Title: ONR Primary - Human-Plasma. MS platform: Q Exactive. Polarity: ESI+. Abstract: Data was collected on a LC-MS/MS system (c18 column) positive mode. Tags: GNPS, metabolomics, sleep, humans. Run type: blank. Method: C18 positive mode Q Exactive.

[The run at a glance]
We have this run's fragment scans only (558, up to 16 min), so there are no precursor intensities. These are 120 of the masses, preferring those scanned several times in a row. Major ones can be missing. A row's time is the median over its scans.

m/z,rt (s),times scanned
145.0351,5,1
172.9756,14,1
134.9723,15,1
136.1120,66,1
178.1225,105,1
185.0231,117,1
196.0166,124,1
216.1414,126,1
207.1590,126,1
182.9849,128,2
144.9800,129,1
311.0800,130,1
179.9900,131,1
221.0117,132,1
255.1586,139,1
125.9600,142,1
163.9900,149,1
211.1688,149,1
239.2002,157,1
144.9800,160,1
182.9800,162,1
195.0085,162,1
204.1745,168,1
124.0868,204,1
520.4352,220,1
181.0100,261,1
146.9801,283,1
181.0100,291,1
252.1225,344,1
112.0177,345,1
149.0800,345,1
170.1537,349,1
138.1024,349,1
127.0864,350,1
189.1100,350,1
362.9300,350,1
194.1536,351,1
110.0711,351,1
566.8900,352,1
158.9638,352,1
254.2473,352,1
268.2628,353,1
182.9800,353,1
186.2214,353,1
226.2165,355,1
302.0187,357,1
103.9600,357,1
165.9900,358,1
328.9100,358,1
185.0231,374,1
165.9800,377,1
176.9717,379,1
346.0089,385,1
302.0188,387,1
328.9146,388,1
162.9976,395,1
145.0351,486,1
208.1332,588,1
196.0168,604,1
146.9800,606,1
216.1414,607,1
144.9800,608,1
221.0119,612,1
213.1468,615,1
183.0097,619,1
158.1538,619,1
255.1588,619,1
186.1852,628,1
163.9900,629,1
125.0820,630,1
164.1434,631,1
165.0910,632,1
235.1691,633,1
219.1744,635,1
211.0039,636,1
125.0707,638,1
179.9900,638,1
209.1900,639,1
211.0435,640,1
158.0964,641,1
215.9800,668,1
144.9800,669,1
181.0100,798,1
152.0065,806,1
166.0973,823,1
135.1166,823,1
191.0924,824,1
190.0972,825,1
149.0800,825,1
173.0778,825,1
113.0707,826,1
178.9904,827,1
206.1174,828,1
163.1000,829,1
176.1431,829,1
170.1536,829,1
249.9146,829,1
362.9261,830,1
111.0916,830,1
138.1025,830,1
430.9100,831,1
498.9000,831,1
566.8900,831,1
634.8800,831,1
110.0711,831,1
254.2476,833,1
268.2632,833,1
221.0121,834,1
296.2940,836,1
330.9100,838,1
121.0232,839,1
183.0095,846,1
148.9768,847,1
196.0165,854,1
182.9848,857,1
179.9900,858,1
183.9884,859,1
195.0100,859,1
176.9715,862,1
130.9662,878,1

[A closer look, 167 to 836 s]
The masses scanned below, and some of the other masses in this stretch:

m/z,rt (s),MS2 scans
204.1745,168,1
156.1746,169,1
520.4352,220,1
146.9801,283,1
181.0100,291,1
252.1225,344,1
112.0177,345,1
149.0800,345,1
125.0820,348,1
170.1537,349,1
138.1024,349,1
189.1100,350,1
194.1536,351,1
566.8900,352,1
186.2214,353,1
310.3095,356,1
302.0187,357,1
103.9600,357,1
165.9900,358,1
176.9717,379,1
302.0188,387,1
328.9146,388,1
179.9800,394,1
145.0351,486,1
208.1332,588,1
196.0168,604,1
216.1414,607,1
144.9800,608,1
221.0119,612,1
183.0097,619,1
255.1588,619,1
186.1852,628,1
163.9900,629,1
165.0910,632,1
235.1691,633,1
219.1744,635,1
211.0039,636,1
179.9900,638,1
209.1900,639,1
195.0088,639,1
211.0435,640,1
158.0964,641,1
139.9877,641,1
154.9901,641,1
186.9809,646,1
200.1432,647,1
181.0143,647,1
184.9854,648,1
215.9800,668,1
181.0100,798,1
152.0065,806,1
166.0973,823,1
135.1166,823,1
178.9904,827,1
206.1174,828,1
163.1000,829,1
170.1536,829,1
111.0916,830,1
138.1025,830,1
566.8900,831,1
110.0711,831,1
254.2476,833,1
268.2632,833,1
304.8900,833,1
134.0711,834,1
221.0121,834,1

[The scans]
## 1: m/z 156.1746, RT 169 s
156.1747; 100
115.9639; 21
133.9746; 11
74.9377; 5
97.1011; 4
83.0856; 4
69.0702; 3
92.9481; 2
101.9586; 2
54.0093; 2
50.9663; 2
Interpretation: Tentative composition C10H22N+.

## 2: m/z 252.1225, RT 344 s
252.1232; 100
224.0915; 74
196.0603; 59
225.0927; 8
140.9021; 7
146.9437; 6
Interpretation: Ion C13H18NO4+, likely [M+H]+ of C13H17NO4; structure open.
Fragment ions:
- 196.0603 = C9H10NO4+
- 224.0915 = C11H14NO4+
- 252.1232 = precursor
Ranked candidates for C13H17NO4 [M+H]+:
- 57% CCOC(=O)c1cc(C(=O)OCC)c(C)nc1C
- 43% none of these

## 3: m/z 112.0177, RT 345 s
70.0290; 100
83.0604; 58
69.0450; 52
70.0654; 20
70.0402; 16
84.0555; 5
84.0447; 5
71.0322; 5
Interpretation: Not annotated.

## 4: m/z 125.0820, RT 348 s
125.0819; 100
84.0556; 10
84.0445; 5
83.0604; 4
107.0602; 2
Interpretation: Ion formula C5H9N4+; adduct and structure open. Likely class: Diazines.
Fragment ions:
- 83.0604 = C4H7N2+
- 84.0556 = C3H6N3+
- 125.0819 = precursor

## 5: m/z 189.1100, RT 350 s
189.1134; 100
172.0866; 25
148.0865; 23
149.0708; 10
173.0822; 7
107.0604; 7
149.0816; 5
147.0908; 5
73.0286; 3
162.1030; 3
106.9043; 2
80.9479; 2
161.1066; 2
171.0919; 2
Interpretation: No confident match or formula.

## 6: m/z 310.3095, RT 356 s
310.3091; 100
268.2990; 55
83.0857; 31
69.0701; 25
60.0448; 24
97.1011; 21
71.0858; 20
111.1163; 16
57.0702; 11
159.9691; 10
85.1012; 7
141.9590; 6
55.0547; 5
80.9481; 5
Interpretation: Ion formula C20H40NO+; adduct and structure open.
Fragment ions:
- 55.0547 = C4H7+
- 57.0702 = C4H9+
- 60.0448 = C2H6NO+
- 69.0701 = C5H9+
- 71.0858 = C5H11+
- 83.0857 = C6H11+
- 85.1012 = C6H13+
- 97.1011 = C7H13+
- 111.1163 = C8H15+
- 268.2990 = C18H38N+
- 310.3091 = precursor

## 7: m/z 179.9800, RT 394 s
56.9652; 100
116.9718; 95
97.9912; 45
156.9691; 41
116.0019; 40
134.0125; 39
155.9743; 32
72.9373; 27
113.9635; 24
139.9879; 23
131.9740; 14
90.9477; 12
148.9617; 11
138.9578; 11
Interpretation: Likely inorganic or metal-containing ion.

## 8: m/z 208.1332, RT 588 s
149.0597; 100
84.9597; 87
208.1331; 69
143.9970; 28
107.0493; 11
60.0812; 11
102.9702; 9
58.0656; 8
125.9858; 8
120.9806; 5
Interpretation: Ion formula C12H18NO2+; adduct and structure open.
Fragment ions:
- 58.0656 = C3H8N+
- 60.0812 = C3H10N+
- 107.0493 = C7H7O+
- 149.0597 = C9H9O2+
- 208.1331 = precursor
Ranked candidates for C12H17NO2 [M]+:
- 12% Phenylalanine betaine, C[N+](C)(C)C(Cc1ccccc1)C(=O)[O-]
- 88% none of these

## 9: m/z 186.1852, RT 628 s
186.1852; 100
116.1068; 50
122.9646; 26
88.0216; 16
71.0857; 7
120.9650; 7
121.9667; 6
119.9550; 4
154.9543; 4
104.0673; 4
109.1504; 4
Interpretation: Ion C11H24NO+, likely [M+H]+ of C11H23NO; structure open.
Fragment ions:
- 71.0857 = C5H11+
- 116.1068 = C6H14NO+
- 186.1852 = precursor
Ranked candidates for C11H23NO [M+H]+:
- 10% CCC(C)CNC(=O)C(C)C(C)C (in silico)
- 6% N-[(2S)-2-methylbutyl]hexanamide, CCCCCC(=O)NCC(C)CC
- 6% 3-methyl-N-(2-methylbutyl)pentanamide, CCC(C)CNC(=O)CC(C)CC
- 4% N-pentylhexanamide, CCCCCNC(=O)CCCCC
- 74% none of these

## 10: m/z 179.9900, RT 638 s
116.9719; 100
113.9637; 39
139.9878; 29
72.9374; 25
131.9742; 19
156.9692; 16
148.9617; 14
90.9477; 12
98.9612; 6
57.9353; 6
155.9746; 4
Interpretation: Likely inorganic or metal-containing ion.

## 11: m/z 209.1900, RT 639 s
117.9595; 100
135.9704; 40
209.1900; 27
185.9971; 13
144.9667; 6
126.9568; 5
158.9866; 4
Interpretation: Likely inorganic or metal-containing ion.

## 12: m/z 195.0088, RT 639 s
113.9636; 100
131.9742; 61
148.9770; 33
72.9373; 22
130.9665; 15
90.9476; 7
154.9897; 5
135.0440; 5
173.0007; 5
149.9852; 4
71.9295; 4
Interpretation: Likely inorganic or metal-containing ion.

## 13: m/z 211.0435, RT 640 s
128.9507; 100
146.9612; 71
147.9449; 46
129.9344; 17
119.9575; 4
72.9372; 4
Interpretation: Likely inorganic or metal-containing ion.

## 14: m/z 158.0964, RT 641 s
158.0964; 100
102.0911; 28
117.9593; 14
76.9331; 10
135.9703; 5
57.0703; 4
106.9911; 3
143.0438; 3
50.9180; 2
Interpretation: Likely inorganic or metal-containing ion. This scan alone may not settle the call.

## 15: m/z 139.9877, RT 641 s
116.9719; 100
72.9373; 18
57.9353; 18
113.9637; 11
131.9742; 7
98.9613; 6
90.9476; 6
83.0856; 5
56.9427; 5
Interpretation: Likely inorganic or metal-containing ion.

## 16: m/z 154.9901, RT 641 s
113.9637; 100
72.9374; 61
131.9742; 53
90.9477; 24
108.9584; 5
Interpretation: Likely inorganic or metal-containing ion.

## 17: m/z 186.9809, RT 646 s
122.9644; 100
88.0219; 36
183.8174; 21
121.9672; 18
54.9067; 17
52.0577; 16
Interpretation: Likely inorganic or metal-containing ion.

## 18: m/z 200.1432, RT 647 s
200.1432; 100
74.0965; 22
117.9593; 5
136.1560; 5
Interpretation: Ion C14H18N+, likely [M+H]+ of C14H17N; structure open.
Fragment ions:
- 74.0965 = C4H12N+
- 200.1432 = precursor

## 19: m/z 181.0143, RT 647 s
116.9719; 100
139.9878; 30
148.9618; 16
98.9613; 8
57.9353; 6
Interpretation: Likely inorganic or metal-containing ion.

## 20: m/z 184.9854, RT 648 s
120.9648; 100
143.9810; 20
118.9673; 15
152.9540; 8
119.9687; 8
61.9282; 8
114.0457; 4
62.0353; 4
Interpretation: Likely inorganic or metal-containing ion.

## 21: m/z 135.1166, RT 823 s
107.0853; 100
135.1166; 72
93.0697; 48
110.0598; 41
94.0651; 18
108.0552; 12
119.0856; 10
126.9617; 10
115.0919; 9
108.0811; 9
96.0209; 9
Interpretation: Ion formula C10H15+; adduct and structure open.
Fragment ions:
- 93.0697 = C7H9+
- 107.0853 = C8H11+
- 119.0856 = C9H11+
- 135.1166 = precursor

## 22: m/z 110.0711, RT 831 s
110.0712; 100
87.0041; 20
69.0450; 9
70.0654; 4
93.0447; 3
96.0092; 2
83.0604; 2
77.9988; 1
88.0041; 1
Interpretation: Tentative composition C5H8N3+.

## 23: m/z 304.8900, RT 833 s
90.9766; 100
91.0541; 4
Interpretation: Likely inorganic or metal-containing ion.

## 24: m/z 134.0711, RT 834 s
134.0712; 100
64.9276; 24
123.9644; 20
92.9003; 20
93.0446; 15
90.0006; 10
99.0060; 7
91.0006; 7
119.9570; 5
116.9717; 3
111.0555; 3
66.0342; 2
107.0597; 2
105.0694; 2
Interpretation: Likely inorganic or metal-containing ion.

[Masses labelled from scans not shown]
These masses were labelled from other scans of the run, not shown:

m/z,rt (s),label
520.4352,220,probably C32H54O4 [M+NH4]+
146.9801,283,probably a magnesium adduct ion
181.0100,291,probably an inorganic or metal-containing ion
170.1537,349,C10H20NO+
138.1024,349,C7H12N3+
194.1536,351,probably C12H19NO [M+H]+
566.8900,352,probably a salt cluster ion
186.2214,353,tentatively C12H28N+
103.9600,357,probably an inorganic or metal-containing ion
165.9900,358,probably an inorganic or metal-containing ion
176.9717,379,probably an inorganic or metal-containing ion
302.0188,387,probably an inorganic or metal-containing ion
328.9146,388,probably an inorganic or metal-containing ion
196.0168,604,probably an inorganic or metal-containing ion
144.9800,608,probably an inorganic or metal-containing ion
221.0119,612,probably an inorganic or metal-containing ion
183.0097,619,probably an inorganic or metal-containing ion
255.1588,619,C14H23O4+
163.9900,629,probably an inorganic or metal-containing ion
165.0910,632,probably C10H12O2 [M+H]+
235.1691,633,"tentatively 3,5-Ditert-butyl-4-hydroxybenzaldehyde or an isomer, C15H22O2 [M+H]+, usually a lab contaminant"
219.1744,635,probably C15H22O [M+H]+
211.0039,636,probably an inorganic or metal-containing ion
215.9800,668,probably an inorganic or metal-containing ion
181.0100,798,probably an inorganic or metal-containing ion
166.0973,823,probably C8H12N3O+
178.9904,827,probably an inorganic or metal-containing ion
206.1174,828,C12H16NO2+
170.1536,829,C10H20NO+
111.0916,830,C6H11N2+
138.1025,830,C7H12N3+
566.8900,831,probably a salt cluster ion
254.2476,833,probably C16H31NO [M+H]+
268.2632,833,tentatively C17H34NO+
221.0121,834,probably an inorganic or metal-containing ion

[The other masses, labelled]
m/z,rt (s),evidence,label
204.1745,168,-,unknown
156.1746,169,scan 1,tentatively C10H22N+
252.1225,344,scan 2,probably C13H17NO4 [M+H]+
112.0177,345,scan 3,unknown
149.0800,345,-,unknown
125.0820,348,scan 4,C5H9N4+
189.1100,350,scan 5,unknown
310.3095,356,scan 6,C20H40NO+
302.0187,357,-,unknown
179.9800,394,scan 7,probably an inorganic or metal-containing ion
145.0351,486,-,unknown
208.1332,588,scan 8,C12H18NO2+
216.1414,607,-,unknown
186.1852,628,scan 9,probably C11H23NO [M+H]+
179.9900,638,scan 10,probably an inorganic or metal-containing ion
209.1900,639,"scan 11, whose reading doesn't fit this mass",unknown
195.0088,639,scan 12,probably an inorganic or metal-containing ion
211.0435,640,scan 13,probably an inorganic or metal-containing ion
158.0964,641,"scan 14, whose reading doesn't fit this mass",unknown
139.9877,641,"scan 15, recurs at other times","probably an inorganic or metal-containing ion (perhaps background, or a peak's tail)"
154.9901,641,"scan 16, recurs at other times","probably an inorganic or metal-containing ion (perhaps background, or a peak's tail)"
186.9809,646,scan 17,probably an inorganic or metal-containing ion
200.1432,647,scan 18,probably C14H17N [M+H]+
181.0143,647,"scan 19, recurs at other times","probably an inorganic or metal-containing ion (perhaps background, or a peak's tail)"
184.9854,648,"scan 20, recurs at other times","probably an inorganic or metal-containing ion (perhaps background, or a peak's tail)"
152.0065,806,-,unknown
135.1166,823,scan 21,C10H15+
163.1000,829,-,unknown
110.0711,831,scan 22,tentatively C5H8N3+
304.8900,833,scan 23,probably an inorganic or metal-containing ion
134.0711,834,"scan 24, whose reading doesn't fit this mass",unknown